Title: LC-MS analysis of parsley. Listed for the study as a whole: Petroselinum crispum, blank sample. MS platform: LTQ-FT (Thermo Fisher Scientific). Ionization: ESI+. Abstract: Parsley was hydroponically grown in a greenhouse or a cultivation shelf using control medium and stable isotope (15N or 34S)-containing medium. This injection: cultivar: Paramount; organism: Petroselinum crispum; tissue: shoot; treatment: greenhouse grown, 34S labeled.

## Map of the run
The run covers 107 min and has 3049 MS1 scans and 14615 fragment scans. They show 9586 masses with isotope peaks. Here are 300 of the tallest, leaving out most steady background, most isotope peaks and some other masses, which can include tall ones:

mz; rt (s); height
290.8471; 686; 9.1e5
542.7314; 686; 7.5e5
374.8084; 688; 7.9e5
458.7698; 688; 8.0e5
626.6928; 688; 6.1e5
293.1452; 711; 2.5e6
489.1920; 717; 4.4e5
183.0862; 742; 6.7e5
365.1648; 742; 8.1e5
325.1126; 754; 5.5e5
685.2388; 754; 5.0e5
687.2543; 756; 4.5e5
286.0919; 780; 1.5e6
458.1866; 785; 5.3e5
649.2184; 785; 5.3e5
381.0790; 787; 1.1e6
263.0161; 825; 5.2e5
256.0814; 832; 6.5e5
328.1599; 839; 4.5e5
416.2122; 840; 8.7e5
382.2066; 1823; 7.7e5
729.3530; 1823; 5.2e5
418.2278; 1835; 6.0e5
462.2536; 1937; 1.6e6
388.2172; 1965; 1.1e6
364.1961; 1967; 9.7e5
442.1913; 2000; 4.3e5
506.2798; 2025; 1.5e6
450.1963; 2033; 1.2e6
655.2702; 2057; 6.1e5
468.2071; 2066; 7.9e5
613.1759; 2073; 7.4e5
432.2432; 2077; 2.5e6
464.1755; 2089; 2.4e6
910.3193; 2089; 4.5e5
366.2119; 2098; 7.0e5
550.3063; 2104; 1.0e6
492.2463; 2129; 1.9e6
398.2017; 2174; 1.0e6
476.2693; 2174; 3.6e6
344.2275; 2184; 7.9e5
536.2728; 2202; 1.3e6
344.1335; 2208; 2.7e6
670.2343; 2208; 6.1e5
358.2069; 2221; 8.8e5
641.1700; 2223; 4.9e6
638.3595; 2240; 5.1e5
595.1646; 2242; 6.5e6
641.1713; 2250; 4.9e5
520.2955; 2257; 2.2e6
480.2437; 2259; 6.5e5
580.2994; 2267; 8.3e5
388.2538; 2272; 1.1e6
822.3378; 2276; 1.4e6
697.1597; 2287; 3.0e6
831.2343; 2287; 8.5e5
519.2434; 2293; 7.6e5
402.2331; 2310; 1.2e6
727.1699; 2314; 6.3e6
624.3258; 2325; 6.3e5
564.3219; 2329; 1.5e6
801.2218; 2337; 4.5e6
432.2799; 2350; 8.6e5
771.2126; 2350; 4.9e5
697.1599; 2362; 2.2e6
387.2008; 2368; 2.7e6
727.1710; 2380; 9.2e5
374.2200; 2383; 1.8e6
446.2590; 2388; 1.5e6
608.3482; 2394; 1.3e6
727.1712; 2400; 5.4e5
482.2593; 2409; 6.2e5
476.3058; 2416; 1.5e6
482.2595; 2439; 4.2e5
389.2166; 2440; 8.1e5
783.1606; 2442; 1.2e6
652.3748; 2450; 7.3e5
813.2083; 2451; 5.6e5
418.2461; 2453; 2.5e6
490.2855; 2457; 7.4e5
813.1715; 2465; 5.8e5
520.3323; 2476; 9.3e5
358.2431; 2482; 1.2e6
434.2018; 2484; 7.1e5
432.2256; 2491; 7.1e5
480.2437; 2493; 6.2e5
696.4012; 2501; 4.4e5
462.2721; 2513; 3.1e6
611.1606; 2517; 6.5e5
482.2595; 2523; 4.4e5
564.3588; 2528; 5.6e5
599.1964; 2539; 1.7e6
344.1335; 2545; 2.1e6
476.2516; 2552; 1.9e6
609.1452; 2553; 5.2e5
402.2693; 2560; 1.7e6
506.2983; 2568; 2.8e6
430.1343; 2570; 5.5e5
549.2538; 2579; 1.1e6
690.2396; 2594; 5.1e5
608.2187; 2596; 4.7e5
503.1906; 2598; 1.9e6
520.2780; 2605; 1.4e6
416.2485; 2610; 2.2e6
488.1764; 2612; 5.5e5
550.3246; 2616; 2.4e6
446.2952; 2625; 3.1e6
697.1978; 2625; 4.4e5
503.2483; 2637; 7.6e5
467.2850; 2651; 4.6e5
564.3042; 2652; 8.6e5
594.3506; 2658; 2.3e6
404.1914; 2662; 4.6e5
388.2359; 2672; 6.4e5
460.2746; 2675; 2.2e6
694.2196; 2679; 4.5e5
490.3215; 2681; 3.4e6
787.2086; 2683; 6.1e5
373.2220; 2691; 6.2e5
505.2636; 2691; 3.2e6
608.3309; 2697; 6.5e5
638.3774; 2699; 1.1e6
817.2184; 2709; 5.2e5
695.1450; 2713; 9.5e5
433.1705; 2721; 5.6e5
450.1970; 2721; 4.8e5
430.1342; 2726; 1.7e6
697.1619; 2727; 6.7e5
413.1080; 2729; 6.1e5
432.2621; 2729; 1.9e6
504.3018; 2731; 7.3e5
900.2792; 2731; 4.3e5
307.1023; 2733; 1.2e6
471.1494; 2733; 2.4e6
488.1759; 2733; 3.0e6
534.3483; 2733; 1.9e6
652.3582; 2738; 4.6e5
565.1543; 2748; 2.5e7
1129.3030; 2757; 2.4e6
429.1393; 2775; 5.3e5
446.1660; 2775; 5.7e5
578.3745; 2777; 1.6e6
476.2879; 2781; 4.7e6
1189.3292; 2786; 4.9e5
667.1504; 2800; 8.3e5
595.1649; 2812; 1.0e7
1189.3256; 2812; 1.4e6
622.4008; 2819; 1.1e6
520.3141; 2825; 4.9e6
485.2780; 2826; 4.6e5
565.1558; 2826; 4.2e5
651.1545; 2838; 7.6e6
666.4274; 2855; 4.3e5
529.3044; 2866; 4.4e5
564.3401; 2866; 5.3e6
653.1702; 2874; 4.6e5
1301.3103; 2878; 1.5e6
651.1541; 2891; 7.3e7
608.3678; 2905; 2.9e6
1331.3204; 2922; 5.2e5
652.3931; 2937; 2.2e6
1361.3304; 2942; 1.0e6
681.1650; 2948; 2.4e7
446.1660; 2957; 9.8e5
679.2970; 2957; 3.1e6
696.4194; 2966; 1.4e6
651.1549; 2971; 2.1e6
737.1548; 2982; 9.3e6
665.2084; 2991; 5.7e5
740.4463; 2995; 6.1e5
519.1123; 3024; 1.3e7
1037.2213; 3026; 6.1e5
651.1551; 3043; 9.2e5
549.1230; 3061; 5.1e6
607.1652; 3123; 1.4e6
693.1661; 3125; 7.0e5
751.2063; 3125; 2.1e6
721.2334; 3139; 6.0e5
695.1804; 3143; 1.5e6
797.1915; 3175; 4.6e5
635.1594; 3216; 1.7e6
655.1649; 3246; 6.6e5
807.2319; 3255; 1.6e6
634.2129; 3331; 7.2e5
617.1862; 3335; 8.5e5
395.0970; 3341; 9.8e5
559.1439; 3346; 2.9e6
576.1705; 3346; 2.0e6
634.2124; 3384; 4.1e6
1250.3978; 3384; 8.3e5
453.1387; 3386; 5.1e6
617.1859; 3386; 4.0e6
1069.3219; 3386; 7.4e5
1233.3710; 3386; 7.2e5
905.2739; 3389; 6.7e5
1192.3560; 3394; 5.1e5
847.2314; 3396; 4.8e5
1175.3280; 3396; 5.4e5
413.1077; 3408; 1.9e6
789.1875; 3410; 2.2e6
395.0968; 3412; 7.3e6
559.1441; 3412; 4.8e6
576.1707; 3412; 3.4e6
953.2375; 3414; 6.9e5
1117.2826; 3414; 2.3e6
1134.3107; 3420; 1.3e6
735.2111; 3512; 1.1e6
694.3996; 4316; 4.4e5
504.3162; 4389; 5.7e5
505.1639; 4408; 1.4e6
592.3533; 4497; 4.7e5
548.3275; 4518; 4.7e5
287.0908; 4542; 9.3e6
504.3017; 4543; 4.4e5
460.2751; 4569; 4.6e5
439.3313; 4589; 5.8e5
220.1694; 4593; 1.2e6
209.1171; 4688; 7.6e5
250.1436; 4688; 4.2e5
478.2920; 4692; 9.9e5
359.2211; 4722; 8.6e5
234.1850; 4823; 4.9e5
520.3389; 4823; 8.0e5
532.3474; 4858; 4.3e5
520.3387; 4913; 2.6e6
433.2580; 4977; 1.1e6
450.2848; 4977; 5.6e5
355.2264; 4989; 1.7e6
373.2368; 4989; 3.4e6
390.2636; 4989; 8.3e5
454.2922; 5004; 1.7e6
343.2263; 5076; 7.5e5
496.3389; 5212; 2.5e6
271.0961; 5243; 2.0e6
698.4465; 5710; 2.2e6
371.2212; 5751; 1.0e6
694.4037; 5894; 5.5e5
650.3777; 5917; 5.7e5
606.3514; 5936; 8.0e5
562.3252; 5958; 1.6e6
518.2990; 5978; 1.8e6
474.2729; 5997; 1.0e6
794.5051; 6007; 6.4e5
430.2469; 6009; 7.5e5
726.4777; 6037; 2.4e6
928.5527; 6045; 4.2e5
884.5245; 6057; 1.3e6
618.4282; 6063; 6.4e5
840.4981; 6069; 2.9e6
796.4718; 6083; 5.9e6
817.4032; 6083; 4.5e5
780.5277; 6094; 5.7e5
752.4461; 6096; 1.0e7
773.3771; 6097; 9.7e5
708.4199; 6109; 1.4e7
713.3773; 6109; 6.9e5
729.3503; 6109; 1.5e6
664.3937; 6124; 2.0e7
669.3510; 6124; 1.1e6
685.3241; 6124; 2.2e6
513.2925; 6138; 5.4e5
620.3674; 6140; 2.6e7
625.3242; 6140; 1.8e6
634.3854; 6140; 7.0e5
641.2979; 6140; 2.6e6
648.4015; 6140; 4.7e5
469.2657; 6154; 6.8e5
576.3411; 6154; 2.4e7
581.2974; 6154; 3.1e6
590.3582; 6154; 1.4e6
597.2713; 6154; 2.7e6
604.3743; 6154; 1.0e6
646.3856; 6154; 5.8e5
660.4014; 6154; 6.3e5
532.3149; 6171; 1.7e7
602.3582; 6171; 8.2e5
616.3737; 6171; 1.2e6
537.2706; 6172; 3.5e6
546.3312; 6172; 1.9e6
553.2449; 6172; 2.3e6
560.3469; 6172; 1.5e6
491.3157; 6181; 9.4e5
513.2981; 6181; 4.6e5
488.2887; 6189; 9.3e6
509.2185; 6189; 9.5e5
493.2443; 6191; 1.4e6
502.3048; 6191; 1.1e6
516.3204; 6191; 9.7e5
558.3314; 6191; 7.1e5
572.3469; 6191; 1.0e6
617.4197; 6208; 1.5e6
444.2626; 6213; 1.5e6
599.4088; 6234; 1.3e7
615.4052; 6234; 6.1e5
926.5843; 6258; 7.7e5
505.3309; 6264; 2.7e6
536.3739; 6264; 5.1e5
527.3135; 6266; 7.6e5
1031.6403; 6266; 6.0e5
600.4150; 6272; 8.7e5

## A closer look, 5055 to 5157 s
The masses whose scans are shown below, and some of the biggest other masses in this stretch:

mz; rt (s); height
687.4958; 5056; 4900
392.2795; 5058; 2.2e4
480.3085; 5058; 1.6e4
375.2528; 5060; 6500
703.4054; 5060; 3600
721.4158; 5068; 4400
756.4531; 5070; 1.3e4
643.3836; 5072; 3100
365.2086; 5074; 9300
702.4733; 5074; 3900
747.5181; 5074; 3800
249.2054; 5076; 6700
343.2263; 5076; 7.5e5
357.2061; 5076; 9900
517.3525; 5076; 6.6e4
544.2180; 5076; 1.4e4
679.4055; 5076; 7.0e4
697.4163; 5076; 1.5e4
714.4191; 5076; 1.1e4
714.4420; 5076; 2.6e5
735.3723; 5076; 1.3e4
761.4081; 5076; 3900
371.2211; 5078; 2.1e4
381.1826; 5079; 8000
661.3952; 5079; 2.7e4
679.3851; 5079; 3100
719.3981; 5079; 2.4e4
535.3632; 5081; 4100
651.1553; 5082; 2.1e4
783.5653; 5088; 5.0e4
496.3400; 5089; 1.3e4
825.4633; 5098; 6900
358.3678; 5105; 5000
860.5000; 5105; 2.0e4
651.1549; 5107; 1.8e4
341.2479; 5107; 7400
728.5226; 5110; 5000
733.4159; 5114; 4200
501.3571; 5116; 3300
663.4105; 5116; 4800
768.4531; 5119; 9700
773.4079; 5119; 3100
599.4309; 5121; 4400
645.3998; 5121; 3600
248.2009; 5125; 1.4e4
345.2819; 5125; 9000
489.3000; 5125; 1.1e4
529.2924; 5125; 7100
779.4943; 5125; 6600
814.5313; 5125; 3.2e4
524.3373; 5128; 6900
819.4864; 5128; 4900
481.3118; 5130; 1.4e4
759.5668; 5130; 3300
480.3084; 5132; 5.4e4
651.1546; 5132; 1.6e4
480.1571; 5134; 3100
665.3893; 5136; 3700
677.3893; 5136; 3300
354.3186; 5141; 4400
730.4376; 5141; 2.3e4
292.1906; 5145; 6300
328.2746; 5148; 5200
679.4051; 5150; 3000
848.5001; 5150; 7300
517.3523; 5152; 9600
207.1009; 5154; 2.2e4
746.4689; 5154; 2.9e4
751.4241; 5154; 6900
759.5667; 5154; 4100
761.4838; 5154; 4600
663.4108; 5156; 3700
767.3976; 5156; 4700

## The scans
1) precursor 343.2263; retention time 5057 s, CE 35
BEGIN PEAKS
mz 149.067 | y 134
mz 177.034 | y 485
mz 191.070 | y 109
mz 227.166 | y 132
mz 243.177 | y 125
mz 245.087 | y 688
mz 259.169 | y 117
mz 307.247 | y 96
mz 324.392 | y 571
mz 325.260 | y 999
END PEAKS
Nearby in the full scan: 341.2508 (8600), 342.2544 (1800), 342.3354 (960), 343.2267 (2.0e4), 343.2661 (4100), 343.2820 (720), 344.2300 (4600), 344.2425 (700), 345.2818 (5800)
Tentative composition C22H31O3+. A better scan would help confirm this. Some main peaks are unassigned, so the spectrum may be mixed.

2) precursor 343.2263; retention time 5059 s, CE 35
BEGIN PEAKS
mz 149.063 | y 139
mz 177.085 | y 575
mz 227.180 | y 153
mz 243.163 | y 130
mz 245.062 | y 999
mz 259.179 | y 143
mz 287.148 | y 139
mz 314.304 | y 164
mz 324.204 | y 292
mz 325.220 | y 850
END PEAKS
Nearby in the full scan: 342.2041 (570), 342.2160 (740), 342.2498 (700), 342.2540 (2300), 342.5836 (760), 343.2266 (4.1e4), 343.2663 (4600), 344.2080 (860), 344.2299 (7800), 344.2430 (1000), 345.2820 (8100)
Tentative composition C22H31O3+. Some main peaks are unassigned, so the spectrum may be mixed.

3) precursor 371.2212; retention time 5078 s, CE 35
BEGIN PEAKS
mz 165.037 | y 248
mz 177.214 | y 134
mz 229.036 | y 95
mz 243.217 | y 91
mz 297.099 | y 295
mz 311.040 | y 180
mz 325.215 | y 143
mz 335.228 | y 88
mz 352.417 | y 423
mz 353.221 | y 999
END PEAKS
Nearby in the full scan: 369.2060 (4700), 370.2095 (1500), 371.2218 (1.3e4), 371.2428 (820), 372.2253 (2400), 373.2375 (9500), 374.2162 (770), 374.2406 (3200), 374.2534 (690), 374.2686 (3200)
Tentative composition C23H31O4+. This spectrum alone may not be enough to confirm it. Some main peaks are unassigned, so the spectrum may be mixed.

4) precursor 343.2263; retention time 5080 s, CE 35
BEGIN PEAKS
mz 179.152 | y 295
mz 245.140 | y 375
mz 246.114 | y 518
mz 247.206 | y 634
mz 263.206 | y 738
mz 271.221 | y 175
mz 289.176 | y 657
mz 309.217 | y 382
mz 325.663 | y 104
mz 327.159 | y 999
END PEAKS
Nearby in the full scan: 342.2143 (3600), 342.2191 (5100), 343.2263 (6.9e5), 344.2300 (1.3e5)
Tentative composition C22H31O3+. Some main peaks are unassigned, so the spectrum may be mixed.

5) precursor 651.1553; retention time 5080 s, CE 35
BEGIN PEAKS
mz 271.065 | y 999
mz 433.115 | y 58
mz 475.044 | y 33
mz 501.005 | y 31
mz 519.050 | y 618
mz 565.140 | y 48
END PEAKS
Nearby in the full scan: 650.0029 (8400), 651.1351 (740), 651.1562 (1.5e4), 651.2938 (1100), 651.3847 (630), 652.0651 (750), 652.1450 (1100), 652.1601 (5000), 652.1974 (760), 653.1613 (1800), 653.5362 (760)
The ion is C29H31O17+. A better scan would help confirm this. Confidence 0.98.
Assigned peaks: m/z 271.065 C8H15O10+

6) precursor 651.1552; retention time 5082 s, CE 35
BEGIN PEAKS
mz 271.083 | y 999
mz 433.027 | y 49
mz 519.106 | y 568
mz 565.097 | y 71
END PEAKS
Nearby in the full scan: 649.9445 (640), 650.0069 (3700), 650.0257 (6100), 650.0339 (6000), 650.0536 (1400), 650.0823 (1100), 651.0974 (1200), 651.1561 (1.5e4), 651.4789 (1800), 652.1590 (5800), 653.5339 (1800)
The ion is C29H31O17+. A better scan would help confirm this.

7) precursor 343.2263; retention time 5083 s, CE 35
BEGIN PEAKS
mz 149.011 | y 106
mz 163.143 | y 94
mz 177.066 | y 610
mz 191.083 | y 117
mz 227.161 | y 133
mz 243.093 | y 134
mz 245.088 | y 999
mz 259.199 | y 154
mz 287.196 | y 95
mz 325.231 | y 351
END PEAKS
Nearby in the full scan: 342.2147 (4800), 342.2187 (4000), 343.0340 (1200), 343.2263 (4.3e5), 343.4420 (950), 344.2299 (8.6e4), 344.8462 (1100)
Tentative composition C22H31O3+. A better scan would help confirm this. Some main peaks are unassigned, so the spectrum may be mixed.

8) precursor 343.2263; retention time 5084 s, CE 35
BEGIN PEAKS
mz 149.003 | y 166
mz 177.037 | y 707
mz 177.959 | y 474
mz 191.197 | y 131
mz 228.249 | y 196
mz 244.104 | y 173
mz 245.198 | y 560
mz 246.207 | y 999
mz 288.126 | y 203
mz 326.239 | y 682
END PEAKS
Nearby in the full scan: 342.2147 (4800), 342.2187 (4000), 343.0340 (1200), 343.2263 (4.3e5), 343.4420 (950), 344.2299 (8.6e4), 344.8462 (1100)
Tentative composition C22H31O3+. A better scan would help confirm this. Some main peaks are unassigned, so the spectrum may be mixed.

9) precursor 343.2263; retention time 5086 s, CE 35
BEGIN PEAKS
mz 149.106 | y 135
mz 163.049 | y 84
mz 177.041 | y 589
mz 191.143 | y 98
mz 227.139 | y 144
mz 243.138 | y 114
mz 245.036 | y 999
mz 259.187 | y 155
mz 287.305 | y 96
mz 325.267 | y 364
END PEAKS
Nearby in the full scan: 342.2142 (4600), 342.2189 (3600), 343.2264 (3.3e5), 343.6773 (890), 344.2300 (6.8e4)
The ion is C22H31O3+. A better scan would help confirm this. Some main peaks are unassigned, so the spectrum may be mixed.

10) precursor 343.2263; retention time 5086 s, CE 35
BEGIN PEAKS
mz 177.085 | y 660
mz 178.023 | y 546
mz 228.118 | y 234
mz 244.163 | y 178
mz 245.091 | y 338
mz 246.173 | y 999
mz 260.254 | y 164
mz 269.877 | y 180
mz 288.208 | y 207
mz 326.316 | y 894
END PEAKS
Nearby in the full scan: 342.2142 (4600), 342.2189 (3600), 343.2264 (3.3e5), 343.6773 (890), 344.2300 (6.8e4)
The ion is C22H31O3+. A better scan would help confirm this. Some main peaks are unassigned, so the spectrum may be mixed.

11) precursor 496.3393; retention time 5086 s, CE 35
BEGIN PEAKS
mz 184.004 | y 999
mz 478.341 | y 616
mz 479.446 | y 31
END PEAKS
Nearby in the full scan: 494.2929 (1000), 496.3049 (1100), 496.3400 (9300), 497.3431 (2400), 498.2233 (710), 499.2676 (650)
Tentative composition C24H51NO7P+.

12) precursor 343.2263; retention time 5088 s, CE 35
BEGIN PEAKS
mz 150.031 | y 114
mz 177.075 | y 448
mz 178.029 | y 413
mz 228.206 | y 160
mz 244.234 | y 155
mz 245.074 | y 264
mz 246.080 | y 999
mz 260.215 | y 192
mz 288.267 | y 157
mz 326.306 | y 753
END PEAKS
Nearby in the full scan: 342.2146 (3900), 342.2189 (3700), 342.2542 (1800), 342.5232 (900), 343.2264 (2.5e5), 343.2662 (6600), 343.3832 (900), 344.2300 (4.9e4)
The ion is C22H31O3+. A better scan would help confirm this. Some main peaks are unassigned, so the spectrum may be mixed.

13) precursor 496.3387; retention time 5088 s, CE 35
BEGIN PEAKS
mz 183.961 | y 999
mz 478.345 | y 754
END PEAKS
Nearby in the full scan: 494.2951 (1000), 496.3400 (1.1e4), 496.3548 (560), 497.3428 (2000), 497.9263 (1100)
Tentative composition C24H51NO7P+. A better scan would help confirm this. Some main peaks are unassigned, so the spectrum may be mixed.

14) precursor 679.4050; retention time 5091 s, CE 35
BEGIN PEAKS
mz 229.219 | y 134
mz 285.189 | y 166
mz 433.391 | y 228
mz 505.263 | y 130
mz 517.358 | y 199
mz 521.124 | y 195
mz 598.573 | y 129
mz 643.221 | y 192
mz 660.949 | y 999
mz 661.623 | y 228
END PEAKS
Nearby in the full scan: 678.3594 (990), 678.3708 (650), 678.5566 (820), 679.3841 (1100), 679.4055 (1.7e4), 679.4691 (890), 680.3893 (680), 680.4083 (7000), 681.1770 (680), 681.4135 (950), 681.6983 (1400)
Tentative composition C37H59O11+. Some main peaks are unassigned, so the spectrum may be mixed.

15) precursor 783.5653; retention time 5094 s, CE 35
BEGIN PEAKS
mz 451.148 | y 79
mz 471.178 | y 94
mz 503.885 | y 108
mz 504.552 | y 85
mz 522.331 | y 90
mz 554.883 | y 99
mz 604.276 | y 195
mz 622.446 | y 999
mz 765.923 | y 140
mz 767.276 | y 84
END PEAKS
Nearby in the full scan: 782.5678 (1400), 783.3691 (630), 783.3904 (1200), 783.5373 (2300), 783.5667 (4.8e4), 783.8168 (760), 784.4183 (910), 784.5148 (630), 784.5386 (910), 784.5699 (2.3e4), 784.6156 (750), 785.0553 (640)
Tentatively the lipid PE 38:5 (C43H76NO8P, [M+NH4]+). Confidence 0.57.
Assigned peaks: m/z 504.552 C35H70N+; m/z 622.446 C32H65NO8P+

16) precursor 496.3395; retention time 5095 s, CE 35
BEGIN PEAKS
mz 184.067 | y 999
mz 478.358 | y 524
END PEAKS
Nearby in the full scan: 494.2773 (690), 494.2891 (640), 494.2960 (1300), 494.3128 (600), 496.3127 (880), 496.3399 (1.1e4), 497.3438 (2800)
The ion is C24H51NO7P+. A better scan would help confirm this. Some main peaks are unassigned, so the spectrum may be mixed.

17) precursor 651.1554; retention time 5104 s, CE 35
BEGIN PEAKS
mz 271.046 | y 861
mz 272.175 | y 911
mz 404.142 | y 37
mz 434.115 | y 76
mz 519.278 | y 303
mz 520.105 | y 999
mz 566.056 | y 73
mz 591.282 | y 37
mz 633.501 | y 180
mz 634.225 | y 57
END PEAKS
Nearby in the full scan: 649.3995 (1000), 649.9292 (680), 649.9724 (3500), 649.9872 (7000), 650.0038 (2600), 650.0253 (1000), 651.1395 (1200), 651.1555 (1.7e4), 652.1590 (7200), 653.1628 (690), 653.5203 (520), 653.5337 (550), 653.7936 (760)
The ion is C29H31O17+. A better scan would help confirm this. Confidence 0.98.
Assigned peaks: m/z 271.046 C11H11O8+; m/z 520.105 C20H24O16+•

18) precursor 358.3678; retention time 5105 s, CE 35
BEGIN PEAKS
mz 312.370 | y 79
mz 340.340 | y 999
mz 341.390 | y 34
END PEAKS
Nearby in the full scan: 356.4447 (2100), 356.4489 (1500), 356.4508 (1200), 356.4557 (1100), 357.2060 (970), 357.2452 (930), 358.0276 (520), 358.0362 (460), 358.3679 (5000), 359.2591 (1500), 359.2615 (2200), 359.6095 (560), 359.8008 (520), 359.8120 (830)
Tentative composition C22H48NO2+. Some main peaks are unassigned, so the spectrum may be mixed.

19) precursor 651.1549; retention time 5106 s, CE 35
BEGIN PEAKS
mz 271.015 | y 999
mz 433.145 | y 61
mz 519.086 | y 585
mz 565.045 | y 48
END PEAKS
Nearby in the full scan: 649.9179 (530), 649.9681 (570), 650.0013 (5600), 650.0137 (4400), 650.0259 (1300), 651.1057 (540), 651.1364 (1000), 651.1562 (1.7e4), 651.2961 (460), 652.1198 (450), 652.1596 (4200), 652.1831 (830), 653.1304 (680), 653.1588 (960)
The ion is C29H31O17+. A better scan would help confirm this.

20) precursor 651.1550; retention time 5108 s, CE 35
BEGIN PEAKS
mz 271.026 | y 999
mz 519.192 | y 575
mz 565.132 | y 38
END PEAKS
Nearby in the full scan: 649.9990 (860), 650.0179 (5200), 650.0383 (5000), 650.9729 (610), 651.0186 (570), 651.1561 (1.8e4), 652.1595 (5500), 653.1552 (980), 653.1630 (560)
The ion is C29H31O17+. A better scan would help confirm this.

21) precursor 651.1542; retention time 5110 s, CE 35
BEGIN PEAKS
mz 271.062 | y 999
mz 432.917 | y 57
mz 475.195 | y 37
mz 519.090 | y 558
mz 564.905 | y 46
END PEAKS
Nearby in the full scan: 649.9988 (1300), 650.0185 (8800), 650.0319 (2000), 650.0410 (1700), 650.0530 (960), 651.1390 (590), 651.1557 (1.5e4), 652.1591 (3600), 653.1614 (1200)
The ion is C29H31O17+. A better scan would help confirm this.

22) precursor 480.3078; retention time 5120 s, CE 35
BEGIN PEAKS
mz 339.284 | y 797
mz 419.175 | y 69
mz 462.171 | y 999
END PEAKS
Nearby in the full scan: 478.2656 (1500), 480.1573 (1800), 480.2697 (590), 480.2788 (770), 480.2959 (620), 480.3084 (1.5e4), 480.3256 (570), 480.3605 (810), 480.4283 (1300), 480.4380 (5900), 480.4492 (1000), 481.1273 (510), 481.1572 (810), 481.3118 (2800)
Tentative composition C23H47NO7P+. Some main peaks are unassigned, so the spectrum may be mixed.

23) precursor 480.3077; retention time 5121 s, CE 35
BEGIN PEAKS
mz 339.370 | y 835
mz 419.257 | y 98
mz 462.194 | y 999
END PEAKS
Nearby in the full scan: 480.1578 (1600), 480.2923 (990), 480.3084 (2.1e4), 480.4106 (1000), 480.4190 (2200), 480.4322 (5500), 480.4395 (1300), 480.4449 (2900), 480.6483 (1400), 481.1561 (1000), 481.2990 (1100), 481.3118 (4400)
Tentative composition C23H47NO7P+. A better scan would help confirm this. Some main peaks are unassigned, so the spectrum may be mixed.

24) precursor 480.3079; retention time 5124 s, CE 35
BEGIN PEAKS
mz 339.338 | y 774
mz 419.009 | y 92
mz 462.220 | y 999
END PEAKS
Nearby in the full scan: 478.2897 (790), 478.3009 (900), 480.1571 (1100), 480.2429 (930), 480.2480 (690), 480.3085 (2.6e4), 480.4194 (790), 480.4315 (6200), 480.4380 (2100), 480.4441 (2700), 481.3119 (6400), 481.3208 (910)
Tentative composition C23H47NO7P+. A better scan would help confirm this. Some main peaks are unassigned, so the spectrum may be mixed.

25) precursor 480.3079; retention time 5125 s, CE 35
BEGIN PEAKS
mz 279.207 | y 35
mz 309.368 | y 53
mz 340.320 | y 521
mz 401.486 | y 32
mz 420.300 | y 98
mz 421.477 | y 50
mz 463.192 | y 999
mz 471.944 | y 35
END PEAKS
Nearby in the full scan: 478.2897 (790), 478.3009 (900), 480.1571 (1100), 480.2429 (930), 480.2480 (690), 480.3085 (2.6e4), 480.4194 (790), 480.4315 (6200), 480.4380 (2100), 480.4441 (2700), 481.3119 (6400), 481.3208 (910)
Tentative composition C23H47NO7P+. Some main peaks are unassigned, so the spectrum may be mixed.

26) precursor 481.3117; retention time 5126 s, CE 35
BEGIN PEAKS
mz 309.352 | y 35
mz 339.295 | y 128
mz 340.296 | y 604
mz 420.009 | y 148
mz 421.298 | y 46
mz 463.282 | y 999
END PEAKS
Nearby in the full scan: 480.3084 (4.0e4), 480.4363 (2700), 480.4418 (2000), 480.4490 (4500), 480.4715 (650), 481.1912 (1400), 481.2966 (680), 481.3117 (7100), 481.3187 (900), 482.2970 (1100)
Tentative composition C23H47NO7P+. What was isolated is the M+1 isotope of that ion. Confidence 0.66.

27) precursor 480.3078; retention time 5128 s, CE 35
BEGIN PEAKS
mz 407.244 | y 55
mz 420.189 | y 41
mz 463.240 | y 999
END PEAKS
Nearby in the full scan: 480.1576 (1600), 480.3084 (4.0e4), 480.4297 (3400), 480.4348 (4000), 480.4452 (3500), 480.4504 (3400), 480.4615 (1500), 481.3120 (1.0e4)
Tentative composition C23H47NO7P+. A better scan would help confirm this. Some main peaks are unassigned, so the spectrum may be mixed.

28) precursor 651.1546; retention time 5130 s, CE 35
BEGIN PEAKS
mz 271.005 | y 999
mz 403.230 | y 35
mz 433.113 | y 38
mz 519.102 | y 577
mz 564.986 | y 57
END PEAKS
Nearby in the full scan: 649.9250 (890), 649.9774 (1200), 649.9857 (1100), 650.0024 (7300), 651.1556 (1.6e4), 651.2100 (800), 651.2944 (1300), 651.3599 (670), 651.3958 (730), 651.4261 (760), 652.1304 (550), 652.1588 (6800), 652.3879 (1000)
Candidate ion formulas, none certain: C21H37N2O17P2+ 0.10. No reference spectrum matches.

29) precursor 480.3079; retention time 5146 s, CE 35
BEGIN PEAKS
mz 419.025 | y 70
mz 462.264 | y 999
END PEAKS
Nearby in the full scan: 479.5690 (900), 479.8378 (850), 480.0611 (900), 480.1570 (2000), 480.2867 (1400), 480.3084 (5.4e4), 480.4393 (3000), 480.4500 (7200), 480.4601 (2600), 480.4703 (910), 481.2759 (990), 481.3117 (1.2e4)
The ion is C23H47NO7P+. A better scan would help confirm this. Some main peaks are unassigned, so the spectrum may be mixed.

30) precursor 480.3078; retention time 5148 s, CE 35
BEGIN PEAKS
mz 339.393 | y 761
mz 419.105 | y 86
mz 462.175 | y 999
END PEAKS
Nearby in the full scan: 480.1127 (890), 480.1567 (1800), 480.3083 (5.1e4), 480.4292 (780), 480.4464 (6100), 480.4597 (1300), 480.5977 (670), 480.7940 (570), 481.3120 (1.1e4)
The ion is C23H47NO7P+. A better scan would help confirm this. Some main peaks are unassigned, so the spectrum may be mixed.

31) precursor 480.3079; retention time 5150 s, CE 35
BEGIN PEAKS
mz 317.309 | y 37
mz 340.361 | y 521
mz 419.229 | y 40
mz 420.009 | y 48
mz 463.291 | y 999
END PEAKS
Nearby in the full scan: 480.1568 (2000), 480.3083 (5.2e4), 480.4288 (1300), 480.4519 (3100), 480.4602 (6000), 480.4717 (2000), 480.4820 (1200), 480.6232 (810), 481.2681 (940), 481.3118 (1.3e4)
The ion is C23H47NO7P+. A better scan would help confirm this. Some main peaks are unassigned, so the spectrum may be mixed.

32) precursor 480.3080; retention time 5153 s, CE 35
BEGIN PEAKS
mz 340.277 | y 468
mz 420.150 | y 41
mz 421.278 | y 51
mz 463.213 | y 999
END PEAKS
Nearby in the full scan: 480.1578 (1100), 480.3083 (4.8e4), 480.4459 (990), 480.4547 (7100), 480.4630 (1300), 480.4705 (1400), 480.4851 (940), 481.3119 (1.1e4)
The ion is C23H47NO7P+. A better scan would help confirm this. Some main peaks are unassigned, so the spectrum may be mixed.

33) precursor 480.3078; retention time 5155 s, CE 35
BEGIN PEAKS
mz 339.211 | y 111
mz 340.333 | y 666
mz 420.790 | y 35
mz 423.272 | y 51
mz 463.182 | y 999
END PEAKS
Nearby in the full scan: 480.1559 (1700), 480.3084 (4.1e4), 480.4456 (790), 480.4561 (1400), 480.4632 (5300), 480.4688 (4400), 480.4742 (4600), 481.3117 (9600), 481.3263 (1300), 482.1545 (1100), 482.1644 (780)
The ion is C23H47NO7P+. A better scan would help confirm this. Some main peaks are unassigned, so the spectrum may be mixed.

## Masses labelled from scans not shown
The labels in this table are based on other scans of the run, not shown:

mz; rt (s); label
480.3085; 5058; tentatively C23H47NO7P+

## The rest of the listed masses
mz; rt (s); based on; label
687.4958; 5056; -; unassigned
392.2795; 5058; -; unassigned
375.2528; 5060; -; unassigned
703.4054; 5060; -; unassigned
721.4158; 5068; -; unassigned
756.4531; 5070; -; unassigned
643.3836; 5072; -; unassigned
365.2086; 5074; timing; probably [M+Na]+ of the molecule that gives 343.2263 (tentatively C22H30O3)
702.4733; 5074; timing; probably [2M+NH4]+ of the molecule that gives 343.2263 (tentatively C22H30O3)
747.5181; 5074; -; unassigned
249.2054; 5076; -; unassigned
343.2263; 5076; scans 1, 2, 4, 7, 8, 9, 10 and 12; tentatively C22H31O3+ (the spectrum may be mixed), which with 365.2086, 381.1826 and 702.4733 fits [M+H]+ of C22H30O3
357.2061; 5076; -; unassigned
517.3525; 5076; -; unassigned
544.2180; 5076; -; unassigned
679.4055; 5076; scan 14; tentatively C37H59O11+ (the spectrum may be mixed)
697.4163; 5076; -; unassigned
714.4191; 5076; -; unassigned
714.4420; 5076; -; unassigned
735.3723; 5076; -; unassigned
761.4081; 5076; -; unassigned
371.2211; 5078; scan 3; tentatively C23H31O4+ (the spectrum may be mixed)
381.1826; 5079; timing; probably [M+K]+ of the molecule that gives 343.2263 (tentatively C22H30O3)
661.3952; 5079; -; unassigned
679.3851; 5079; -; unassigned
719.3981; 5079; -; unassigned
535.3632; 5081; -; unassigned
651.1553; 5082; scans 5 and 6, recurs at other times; probably C29H31O17+ (perhaps background, or a peak's tail)
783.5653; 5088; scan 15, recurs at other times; tentatively PE 38:5, C43H76NO8P [M+NH4]+ (perhaps background, or a peak's tail)
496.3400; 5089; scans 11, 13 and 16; tentatively C24H51NO7P+
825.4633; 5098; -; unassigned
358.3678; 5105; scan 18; tentatively C22H48NO2+ (the spectrum may be mixed)
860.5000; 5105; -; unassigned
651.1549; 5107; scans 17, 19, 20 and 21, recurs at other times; probably C29H31O17+ (perhaps background, or a peak's tail)
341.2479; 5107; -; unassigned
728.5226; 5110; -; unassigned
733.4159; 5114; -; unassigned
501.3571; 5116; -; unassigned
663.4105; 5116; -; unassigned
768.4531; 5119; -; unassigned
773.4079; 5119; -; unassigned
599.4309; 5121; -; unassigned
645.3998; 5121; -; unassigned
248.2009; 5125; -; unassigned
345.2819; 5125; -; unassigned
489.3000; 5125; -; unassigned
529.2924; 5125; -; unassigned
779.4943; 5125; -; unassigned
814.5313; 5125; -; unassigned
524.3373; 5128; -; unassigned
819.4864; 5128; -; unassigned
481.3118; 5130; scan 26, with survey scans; probably an isotope peak of 480.3084
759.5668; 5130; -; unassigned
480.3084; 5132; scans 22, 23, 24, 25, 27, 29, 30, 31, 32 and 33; tentatively C23H47NO7P+ (the spectrum may be mixed)
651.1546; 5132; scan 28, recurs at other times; unassigned (perhaps background, or a peak's tail)
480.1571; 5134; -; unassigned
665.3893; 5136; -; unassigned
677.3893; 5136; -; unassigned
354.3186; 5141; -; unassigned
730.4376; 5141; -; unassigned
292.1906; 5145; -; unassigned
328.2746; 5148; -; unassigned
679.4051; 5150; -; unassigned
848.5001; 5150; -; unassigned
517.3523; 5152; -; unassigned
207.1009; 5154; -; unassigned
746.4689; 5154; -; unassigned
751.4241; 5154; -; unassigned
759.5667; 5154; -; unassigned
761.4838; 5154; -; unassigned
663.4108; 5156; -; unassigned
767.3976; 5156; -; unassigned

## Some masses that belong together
- At 5076 s, 4 masses probably come from one molecule, C22H30O3: 343.2263 [M+H]+, 365.2086 [M+Na]+, 381.1826 [M+K]+ and 702.4733 [2M+NH4]+.